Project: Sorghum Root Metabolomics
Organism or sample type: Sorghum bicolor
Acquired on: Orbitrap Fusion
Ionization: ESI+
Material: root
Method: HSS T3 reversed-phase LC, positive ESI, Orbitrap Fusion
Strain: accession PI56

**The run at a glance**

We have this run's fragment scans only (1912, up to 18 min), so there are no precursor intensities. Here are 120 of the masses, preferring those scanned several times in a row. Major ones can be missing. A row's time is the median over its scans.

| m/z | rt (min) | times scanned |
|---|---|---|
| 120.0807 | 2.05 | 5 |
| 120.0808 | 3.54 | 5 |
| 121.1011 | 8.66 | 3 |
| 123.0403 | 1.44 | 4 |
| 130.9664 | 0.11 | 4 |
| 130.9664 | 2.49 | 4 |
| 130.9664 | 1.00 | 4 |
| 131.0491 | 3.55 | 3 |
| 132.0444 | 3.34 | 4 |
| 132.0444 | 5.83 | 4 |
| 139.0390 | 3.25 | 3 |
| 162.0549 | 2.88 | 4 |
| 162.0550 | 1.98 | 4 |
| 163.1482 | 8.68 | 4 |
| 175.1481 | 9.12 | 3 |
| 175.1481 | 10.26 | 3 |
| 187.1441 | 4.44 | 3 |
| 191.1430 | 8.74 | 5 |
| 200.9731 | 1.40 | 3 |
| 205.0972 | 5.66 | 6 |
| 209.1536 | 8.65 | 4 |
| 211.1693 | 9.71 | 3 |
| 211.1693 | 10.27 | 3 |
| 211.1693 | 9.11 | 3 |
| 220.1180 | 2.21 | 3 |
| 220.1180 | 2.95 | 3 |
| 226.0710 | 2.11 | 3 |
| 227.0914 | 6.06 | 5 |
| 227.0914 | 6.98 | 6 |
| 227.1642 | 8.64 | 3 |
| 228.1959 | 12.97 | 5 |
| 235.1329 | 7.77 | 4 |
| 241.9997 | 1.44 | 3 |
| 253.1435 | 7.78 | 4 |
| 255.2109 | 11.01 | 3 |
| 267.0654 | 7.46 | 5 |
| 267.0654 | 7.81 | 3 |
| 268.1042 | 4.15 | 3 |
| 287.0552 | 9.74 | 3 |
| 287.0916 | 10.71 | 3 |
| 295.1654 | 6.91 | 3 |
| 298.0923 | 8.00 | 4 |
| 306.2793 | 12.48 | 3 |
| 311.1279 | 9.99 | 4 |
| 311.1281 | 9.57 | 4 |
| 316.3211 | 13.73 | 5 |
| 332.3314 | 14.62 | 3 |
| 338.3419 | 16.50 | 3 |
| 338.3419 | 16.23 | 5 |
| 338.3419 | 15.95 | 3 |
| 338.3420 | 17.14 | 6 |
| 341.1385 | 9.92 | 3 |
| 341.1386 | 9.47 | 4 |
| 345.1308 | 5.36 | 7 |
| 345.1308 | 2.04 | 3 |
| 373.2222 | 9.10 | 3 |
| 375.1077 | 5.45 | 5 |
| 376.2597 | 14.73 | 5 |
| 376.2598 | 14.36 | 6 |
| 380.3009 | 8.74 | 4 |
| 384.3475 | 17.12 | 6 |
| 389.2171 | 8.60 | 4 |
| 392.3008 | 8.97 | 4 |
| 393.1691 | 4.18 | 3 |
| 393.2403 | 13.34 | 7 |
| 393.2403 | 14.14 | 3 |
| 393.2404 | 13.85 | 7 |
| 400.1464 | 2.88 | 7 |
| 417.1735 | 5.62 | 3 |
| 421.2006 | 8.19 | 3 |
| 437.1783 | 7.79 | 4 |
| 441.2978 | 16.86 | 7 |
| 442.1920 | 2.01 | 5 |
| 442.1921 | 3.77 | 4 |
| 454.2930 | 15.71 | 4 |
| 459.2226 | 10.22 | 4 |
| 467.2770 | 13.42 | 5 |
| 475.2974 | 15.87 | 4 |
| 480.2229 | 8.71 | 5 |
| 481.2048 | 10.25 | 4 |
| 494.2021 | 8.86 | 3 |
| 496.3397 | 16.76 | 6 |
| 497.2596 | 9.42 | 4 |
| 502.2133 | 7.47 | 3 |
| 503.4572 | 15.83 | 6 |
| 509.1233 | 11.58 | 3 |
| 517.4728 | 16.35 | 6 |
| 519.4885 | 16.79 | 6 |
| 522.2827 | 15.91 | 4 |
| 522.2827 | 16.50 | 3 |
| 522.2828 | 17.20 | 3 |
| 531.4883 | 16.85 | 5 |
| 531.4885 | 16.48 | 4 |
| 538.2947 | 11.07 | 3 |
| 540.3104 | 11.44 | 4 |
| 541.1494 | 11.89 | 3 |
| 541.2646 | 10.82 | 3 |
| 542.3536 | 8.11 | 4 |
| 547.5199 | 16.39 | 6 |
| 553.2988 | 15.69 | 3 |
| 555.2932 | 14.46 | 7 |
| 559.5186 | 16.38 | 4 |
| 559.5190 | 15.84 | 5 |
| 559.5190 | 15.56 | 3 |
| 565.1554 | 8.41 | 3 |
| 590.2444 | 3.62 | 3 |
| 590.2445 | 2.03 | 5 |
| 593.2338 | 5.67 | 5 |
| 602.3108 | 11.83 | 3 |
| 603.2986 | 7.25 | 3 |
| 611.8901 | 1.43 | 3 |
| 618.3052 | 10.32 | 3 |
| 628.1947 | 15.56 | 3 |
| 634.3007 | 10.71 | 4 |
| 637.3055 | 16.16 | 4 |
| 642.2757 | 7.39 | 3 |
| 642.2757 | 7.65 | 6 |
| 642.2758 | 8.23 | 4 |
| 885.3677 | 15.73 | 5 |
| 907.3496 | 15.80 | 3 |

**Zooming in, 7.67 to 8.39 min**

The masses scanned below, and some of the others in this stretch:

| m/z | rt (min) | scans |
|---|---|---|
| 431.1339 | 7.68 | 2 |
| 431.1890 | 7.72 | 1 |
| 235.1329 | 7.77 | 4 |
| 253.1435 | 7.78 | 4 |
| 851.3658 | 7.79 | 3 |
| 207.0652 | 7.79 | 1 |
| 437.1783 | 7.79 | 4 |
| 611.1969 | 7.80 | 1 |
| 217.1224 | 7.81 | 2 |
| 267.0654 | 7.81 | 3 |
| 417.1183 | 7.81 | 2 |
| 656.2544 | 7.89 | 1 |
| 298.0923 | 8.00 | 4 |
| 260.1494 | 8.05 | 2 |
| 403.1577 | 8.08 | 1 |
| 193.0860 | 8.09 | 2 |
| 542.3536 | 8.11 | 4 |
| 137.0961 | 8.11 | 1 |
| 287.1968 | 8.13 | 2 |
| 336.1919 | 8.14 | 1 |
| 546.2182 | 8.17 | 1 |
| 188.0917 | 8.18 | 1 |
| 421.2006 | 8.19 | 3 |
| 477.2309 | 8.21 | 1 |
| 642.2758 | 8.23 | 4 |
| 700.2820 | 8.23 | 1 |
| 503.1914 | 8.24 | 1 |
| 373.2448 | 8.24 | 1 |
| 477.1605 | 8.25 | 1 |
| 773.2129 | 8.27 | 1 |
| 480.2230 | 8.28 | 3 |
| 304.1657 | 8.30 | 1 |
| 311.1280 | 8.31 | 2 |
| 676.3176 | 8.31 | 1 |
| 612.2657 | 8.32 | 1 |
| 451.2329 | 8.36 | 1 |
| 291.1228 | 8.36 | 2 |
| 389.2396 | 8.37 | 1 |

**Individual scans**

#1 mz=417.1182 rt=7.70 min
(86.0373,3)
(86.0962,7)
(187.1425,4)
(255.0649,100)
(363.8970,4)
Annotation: [M+H]+ of C21H20O9; a weak lead is Daidzin, O=c1c(-c2ccc(O)cc2)coc2cc(OC3OC(CO)C(O)C(O)C3O)ccc12 or something close to it. Confidence 0.52.
Assigned peaks: 255.0649 = C15H11O4+
Possible structures for C21H20O9 [M+H]+ (probability): Daidzin, O=c1c(-c2ccc(O)cc2)coc2cc(OC3OC(CO)C(O)C(O)C3O)ccc12: 34% | none of these: 66%

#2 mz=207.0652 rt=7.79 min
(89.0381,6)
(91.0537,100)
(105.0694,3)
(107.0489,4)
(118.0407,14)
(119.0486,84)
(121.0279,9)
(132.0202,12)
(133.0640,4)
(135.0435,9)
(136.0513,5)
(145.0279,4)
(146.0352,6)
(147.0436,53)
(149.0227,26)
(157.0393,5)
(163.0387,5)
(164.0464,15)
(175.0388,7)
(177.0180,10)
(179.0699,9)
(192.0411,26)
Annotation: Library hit: Sinapic acid; C11H12O5; [M+H-H2O]+; COc1cc(C=CC(=O)O)cc(OC)c1O. No standard was run, so an isomer is possible. Class: Phenylpropanoids and polyketides / Cinnamic acids and derivatives.
Assigned peaks: 192.0411 = C10H8O4+• | 179.0699 = C10H11O3+ | 177.0180 = C9H5O4+ | 175.0388 = C10H7O3+ | 164.0464 = C9H8O3+• | 163.0387 = C9H7O3+ caffeoyl acylium | 149.0227 = C8H5O3+ | 147.0436 = C9H7O2+ coumaroyl acylium | 145.0279 = C9H5O2+ | 135.0435 = C8H7O2+ | 121.0279 = C7H5O2+ | 119.0486 = C8H7O+ | 118.0407 = C8H6O+• | 107.0489 = C7H7O+ | 91.0537 = C7H7+ benzyl/tropylium | 89.0381 = C7H5+

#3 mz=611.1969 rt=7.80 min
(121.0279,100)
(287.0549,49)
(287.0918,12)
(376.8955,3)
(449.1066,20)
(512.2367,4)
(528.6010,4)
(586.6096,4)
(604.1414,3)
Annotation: Composition C28H35O15+; not identified further. Confidence 0.98.
Assigned peaks: 449.1066 = C21H21O11+ | 287.0549 = C15H11O6+ | 121.0279 = C7H5O2+

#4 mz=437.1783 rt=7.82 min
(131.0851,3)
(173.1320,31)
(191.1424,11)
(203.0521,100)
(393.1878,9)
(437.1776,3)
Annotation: Ion C20H30NaO9+, likely [M+Na]+ of C20H30O9; structure open. Confidence 0.85.
Assigned peaks: 437.1776 = C20H30NaO9+ (precursor) | 393.1878 = C19H30NaO7+ | 203.0521 = C6H12NaO6+ | 191.1424 = C13H19O+ | 173.1320 = C13H17+

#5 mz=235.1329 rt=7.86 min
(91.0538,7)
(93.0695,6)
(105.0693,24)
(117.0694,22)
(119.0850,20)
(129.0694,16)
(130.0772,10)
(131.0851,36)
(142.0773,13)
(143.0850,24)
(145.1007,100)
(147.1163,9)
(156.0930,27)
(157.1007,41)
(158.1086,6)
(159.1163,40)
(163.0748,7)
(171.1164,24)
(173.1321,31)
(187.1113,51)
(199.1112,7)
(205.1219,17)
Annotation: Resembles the [M+H-H2O]+ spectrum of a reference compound (C=C1C(=O)OC2C1CCC(C)C(CCC(=O)O)C2(C)O, m/z 265.1434); the precursor differs by -CH2O. 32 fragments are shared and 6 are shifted. That gives C14H19O3+. Treat the relationship as a lead only.
Assigned peaks: 199.1112 = C14H15O+ | 187.1113 = C13H15O+ | 173.1321 = C13H17+ | 171.1164 = C13H15+ | 159.1163 = C12H15+ | 157.1007 = C12H13+ | 156.0930 = C12H12+• | 147.1163 = C11H15+ | 145.1007 = C11H13+ | 143.0850 = C11H11+ | 142.0773 = C11H10+• | 131.0851 = C10H11+ | 130.0772 = C10H10+• | 129.0694 = C10H9+ | 119.0850 = C9H11+ | 117.0694 = C9H9+ | 105.0693 = C8H9+ | 93.0695 = C7H9+ | 91.0538 = C7H7+

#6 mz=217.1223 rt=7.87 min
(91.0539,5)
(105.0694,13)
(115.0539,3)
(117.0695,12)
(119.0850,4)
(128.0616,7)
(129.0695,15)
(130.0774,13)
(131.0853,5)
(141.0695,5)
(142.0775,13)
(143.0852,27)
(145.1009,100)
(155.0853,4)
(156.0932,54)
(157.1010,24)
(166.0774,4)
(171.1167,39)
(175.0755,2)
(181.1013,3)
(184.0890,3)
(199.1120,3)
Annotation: Composition C14H17O2+; not identified further. Confidence 1.00.
Assigned peaks: 171.1167 = C13H15+ | 157.1010 = C12H13+ | 156.0932 = C12H12+• | 155.0853 = C12H11+ | 145.1009 = C11H13+ | 143.0852 = C11H11+ | 142.0775 = C11H10+• | 141.0695 = C11H9+ | 131.0853 = C10H11+ | 130.0774 = C10H10+• | 129.0695 = C10H9+ | 119.0850 = C9H11+ | 117.0695 = C9H9+ | 105.0694 = C8H9+ | 91.0539 = C7H7+

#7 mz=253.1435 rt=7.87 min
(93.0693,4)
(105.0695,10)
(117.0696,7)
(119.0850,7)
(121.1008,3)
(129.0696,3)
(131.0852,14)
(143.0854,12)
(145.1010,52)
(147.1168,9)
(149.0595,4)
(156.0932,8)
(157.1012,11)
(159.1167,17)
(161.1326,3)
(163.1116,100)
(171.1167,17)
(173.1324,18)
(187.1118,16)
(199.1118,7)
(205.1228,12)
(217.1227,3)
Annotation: Ion C14H21O4+, likely [M+H]+ of C14H20O4; structure open. Confidence 0.77.
Assigned peaks: 199.1118 = C14H15O+ | 187.1118 = C13H15O+ | 173.1324 = C13H17+ | 171.1167 = C13H15+ | 163.1116 = C11H15O+ | 159.1167 = C12H15+ | 157.1012 = C12H13+ | 147.1168 = C11H15+ | 145.1010 = C11H13+ | 143.0854 = C11H11+ | 131.0852 = C10H11+ | 119.0850 = C9H11+ | 117.0696 = C9H9+ | 105.0695 = C8H9+

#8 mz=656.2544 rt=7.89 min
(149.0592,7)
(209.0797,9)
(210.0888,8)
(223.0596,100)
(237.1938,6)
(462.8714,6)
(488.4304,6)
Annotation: Best ion formula, uncertain: C30H42NO15+. Confidence 0.57.
Assigned peaks: 223.0596 = C11H11O5+ | 209.0797 = C11H13O4+ | 149.0592 = C9H9O2+

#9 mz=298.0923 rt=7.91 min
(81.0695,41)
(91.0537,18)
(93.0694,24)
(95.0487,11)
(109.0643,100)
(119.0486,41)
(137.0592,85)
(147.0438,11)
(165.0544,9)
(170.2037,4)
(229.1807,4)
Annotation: Composition C13H16NO7+; not identified further. Confidence 0.99. Likely class: Carboxylic acids and derivatives.
Assigned peaks: 165.0544 = C9H9O3+ | 147.0438 = C9H7O2+ | 137.0592 = C8H9O2+ | 119.0486 = C8H7O+ | 109.0643 = C7H9O+ | 95.0487 = C6H7O+ | 93.0694 = C7H9+ | 91.0537 = C7H7+ | 81.0695 = C6H9+

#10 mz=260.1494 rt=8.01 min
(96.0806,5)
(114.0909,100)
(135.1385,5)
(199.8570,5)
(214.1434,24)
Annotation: Ion C12H22NO5+, likely [M+H]+ of C12H21NO5; structure open. Confidence 0.98.
Assigned peaks: 214.1434 = C11H20NO3+ | 114.0909 = C6H12NO+ | 96.0806 = C6H10N+
Possible structures for C12H21NO5 [M+H]+ (probability): 6-(5-carboxypentylamino)-6-oxohexanoic acid, O=C(O)CCCCCNC(=O)CCCCC(=O)O: 46% | 6-(6-aminohexanoyloxy)-6-oxohexanoic acid, NCCCCCC(=O)OC(=O)CCCCC(=O)O: 7% | none of these: 47%

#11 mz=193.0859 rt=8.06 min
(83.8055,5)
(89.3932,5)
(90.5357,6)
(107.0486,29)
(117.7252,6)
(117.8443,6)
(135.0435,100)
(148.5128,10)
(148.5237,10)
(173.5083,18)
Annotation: Ion C11H13O3+, likely [M+H]+ of C11H12O3; structure open. Confidence 0.93.
Assigned peaks: 135.0435 = C8H7O2+ | 107.0486 = C7H7O+
Possible structures for C11H12O3 [M+H]+ (probability): Piperonyl acetone, CC(=O)CCc1ccc2c(c1)OCO2: 33% | Helional, CC(C=O)Cc1ccc2c(c1)OCO2: 6% | none of these: 61%

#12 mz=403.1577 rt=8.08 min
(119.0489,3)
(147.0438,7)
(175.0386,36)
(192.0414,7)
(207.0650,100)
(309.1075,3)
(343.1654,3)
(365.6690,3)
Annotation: Ion C16H28NaO10+, likely [M+Na]+ of C16H28O10; structure open. A better scan would help confirm this. Confidence 0.92.
Assigned peaks: 207.0650 = C11H11O4+ | 175.0386 = C10H7O3+ | 147.0438 = C9H7O2+

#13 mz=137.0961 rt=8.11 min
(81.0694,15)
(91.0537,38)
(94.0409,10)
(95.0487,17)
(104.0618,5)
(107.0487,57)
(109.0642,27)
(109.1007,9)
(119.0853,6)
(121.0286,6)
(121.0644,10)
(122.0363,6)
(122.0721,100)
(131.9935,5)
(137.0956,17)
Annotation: Composition C9H13O+; not identified further. Confidence 1.00.
Assigned peaks: 137.0956 = C9H13O+ (precursor) | 122.0721 = C8H10O+• | 121.0644 = C8H9O+ | 119.0853 = C9H11+ | 109.1007 = C8H13+ | 109.0642 = C7H9O+ | 107.0487 = C7H7O+ | 95.0487 = C6H7O+ | 91.0537 = C7H7+ | 81.0694 = C6H9+

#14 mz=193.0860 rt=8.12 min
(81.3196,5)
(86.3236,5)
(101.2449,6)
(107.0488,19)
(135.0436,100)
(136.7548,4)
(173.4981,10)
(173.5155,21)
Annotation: Composition C11H13O3+; not identified further. Confidence 1.00.
Assigned peaks: 135.0436 = C8H7O2+ | 107.0488 = C7H7O+
Possible structures for C11H12O3 [M+H]+ (probability): Piperonyl acetone, CC(=O)CCc1ccc2c(c1)OCO2: 24% | 2,2-dimethyl-4H-1,3-benzodioxine-6-carbaldehyde, CC1(C)OCc2cc(C=O)ccc2O1: 4% | none of these: 72%

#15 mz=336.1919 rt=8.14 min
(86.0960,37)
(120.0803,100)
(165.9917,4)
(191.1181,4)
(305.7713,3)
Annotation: Ion C17H26N3O4+, likely [M+H]+ of C17H25N3O4; structure open. Confidence 0.74.
Assigned peaks: 120.0803 = C8H10N+ | 86.0960 = C5H12N+
Possible structures for C17H25N3O4 [M+H]+ (probability): Gly-Leu-Phe, CC(C)CC(NC(=O)CN)C(=O)NC(Cc1ccccc1)C(=O)O: 22% | Leu-Phe-Gly, CC(C)CC(N)C(=O)NC(Cc1ccccc1)C(=O)NCC(=O)O: 10% | Leu-Gly-Phe, CC(C)CC(N)C(=O)NCC(=O)NC(Cc1ccccc1)C(=O)O: 8% | Ile-Phe-Gly, CCC(C)C(N)C(=O)NC(Cc1ccccc1)C(=O)NCC(=O)O: 5% | Phe-Ile-Gly, CCC(C)C(NC(=O)C(N)Cc1ccccc1)C(=O)NCC(=O)O: 5% | none of these: 50%

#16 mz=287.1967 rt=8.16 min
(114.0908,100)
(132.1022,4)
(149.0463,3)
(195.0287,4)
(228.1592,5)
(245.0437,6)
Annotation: [M+H]+ of C14H26N2O4; a weak lead is 6-(6-acetamidohexanoylamino)hexanoic acid, CC(=O)NCCCCCC(=O)NCCCCCC(=O)O or something close to it. Confidence 0.50.
Assigned peaks: 228.1592 = C12H22NO3+ | 114.0908 = C6H12NO+
Possible structures for C14H26N2O4 [M+H]+ (probability): 6-(6-acetamidohexanoylamino)hexanoic acid, CC(=O)NCCCCCC(=O)NCCCCCC(=O)O: 41% | 2-(6-acetamidohexanoylamino)-4-methylpentanoic acid, CC(=O)NCCCCCC(=O)NC(CC(C)C)C(=O)O: 8% | CC(=O)NCCCCNC(=O)CCCCCCC(=O)O (in silico): 4% | none of these: 47%

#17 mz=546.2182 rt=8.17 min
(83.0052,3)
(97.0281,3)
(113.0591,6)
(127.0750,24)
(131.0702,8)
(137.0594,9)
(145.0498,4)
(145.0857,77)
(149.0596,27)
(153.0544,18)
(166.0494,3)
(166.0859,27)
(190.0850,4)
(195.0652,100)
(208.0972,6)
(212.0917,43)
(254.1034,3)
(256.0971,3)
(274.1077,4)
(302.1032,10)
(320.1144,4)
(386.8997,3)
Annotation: Ion C24H36NO13+, likely [M+H]+ of C24H35NO13; structure open. Confidence 0.80.
Assigned peaks: 212.0917 = C10H14NO4+ | 195.0652 = C10H11O4+ | 166.0859 = C9H12NO2+ | 153.0544 = C8H9O3+ | 149.0596 = C9H9O2+ | 145.0857 = C7H13O3+ | 137.0594 = C8H9O2+ | 131.0702 = C6H11O3+ | 127.0750 = C7H11O2+ | 113.0591 = C6H9O2+

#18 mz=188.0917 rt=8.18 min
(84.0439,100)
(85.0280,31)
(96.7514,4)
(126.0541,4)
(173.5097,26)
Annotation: Ion C8H14NO4+, likely [M+H]+ of C8H13NO4; structure open. Confidence 0.92.
Assigned peaks: 126.0541 = C6H8NO2+ | 85.0280 = C4H5O2+ | 84.0439 = C4H6NO+

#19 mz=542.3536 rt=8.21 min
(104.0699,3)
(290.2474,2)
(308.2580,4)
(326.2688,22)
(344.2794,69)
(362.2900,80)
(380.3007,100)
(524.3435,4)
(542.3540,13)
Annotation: Composition C25H52NO11+; not identified further.

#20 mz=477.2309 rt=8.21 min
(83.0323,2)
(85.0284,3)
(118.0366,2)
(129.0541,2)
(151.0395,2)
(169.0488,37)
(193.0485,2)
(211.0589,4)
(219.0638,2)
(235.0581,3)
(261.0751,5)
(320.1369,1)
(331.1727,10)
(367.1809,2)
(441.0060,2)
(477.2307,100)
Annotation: Ion C20H38NaO11+, likely [M+Na]+ of C20H38O11; structure open. Confidence 0.90. Likely class: Fatty Acyls. A better scan would help confirm this.
Assigned peaks: 477.2307 = C20H38NaO11+ (precursor) | 261.0751 = C14H13O5+ | 219.0638 = C12H11O4+ | 211.0589 = C10H11O5+ | 193.0485 = C10H9O4+ | 169.0488 = C8H9O4+ | 129.0541 = C6H9O3+ | 85.0284 = C4H5O2+
Possible structures for C20H38O11 [M+Na]+ (probability): CC(C)C(CCOC1OC(COC2OC(C)C(O)C(O)C2O)C(O)C(O)C1O)C(C)O: 8% | CCC(CCOC1OC(COC2OC(C)C(O)C(O)C2O)C(O)C(O)C1O)C(C)(C)O (in silico): 3% | none of these: 89%

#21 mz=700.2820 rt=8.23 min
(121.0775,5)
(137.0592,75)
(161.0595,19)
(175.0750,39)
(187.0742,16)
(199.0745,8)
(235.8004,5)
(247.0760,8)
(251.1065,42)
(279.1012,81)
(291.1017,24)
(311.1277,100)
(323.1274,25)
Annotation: Composition C32H46NO16+; not identified further. Confidence 1.00. Likely class: 2-arylbenzofuran flavonoids.
Assigned peaks: 323.1274 = C20H19O4+ | 279.1012 = C18H15O3+ | 251.1065 = C17H15O2+ | 199.0745 = C13H11O2+ | 187.0742 = C12H11O2+ | 175.0750 = C11H11O2+ | 161.0595 = C10H9O2+ | 137.0592 = C8H9O2+

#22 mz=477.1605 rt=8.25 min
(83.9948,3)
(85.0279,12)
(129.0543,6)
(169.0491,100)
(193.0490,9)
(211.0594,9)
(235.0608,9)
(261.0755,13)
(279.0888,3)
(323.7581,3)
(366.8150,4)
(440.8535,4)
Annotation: Ion C20H29O13+, likely [M+H]+ of C20H28O13; structure open. Confidence 0.93. Likely class: Organooxygen compounds.
Assigned peaks: 261.0755 = C14H13O5+ | 211.0594 = C10H11O5+ | 193.0490 = C10H9O4+ | 169.0491 = C8H9O4+ | 129.0543 = C6H9O3+ | 85.0279 = C4H5O2+
Possible structures for C20H28O13 [M+H]+ (probability): CC(=O)c1c(O)cc(OC2OC(CO)C(O)C(O)C2OC2OC(C)C(O)C(O)C2O)cc1O: 11% | CC(=O)c1c(O)cc(OC2OC(COC3OC(C)C(O)C(O)C3O)C(O)C(O)C2O)cc1O (in silico): 9% | none of these: 80%

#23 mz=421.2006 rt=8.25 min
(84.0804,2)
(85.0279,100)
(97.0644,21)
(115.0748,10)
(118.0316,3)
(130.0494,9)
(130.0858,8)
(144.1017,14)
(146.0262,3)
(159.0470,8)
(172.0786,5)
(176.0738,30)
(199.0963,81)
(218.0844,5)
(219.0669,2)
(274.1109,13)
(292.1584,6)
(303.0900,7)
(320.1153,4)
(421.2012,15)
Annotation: Ion C18H33N2O7S+, likely [M+H]+ of C18H32N2O7S; structure open. Confidence 0.88. Likely class: Carboxylic acids and derivatives.
Assigned peaks: 421.2012 = C18H33N2O7S+ (precursor) | 320.1153 = C13H22NO6S+ | 218.0844 = C9H16NO3S+ | 199.0963 = C10H15O4+ | 176.0738 = C7H14NO2S+ | 172.0786 = C8H14NOS+ | 159.0470 = C7H11O2S+ | 144.1017 = C7H14NO2+ | 130.0858 = C6H12NO2+ | 130.0494 = C5H8NO3+ | 115.0748 = C6H11O2+ | 97.0644 = C6H9O+ | 85.0279 = C4H5O2+
Possible structures for C18H32N2O7S [M+H]+ (probability): CCCC(CC(=O)OC(CC(=O)[O-])C[N+](C)(C)C)SCC(NC(C)=O)C(=O)O (in silico): 18% | none of these: 82%

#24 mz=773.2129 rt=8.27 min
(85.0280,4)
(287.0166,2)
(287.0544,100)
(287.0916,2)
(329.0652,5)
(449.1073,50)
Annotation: Likely Kaempferol 3-sophoroside-7-glucoside, O=c1c(OC2OC(CO)C(O)C(O)C2OC2OC(CO)C(O)C(O)C2O)c(-c2ccc(O)cc2)oc2cc(OC3OC(CO)C(O)C(O)C3O)cc(O)c12 or a close isomer (C33H40O21, [M+H]+). Confidence 0.71. Likely class: Flavonoids.
Assigned peaks: 449.1073 = C21H21O11+ | 329.0652 = C17H13O7+ | 287.0544 = C15H11O6+ | 85.0280 = C4H5O2+

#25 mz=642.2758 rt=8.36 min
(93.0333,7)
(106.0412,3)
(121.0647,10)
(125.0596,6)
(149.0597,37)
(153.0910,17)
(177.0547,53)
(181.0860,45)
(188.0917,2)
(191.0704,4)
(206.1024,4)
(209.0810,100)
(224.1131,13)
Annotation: Ion C30H44NO14+, likely [M+NH4]+ of C30H40O14; structure open. Confidence 0.90.
Assigned peaks: 209.0810 = C11H13O4+ | 181.0860 = C10H13O3+ | 177.0547 = C10H9O3+ | 153.0910 = C9H13O2+ | 149.0597 = C9H9O2+ | 125.0596 = C7H9O2+ | 121.0647 = C8H9O+ | 93.0333 = C6H5O+

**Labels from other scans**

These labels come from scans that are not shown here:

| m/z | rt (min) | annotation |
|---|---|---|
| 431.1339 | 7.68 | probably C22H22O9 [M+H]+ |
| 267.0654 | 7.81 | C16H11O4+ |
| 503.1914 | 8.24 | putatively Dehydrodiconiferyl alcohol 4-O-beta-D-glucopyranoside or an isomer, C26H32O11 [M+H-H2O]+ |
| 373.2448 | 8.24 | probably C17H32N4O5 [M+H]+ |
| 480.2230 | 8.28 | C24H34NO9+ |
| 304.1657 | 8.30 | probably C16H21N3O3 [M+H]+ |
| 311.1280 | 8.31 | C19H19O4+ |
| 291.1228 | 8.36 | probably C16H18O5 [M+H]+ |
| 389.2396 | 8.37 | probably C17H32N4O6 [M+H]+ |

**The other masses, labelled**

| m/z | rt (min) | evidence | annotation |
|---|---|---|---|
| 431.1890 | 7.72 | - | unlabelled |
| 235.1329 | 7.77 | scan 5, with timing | probably [M+H-H2O]+ of the molecule that gives 253.1435 (C14H20O4) |
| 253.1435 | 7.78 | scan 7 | probably C14H20O4 [M+H]+ |
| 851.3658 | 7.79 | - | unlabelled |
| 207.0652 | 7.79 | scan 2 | putatively Sinapic acid, C11H12O5 [M+H-H2O]+ |
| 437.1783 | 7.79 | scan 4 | probably C20H30O9 [M+Na]+ |
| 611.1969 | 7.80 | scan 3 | C28H35O15+ |
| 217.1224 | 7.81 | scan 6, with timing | probably [M+H-2H2O]+ of the molecule that gives 253.1435 (C14H20O4) |
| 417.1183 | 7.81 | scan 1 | tentatively Daidzin or an isomer, C21H20O9 [M+H]+ |
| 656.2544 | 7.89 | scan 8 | tentatively C30H42NO15+ |
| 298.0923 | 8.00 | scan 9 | C13H16NO7+ |
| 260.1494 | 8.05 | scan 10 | probably C12H21NO5 [M+H]+ |
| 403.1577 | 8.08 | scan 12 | probably C16H28O10 [M+Na]+ |
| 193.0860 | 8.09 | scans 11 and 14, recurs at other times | probably C11H12O3 [M+H]+ (perhaps background, or a peak's tail) |
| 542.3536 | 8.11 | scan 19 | probably C25H52NO11+ |
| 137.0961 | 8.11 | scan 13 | C9H13O+ |
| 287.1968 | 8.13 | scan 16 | tentatively 6-(6-acetamidohexanoylamino)hexanoic acid or an isomer, C14H26N2O4 [M+H]+, usually a lab contaminant |
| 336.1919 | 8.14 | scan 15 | probably C17H25N3O4 [M+H]+ |
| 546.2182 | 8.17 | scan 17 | probably C24H35NO13 [M+H]+ |
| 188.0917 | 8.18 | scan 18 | probably C8H13NO4 [M+H]+ |
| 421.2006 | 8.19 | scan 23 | probably C18H32N2O7S [M+H]+ |
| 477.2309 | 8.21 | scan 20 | probably C20H38O11 [M+Na]+ |
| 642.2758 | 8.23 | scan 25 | probably C30H40O14 [M+NH4]+ |
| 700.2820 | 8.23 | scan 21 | C32H46NO16+ |
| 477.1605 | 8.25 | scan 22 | probably C20H28O13 [M+H]+ |
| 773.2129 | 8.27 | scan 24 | likely Kaempferol 3-sophoroside-7-glucoside or an isomer, C33H40O21 [M+H]+ |
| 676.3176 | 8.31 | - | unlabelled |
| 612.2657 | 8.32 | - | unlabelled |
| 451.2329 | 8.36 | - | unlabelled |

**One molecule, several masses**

- At 7.78 min, 3 masses probably come from one molecule, C14H20O4: 253.1435 [M+H]+, 235.1329 [M+H-H2O]+ and 217.1224 [M+H-2H2O]+.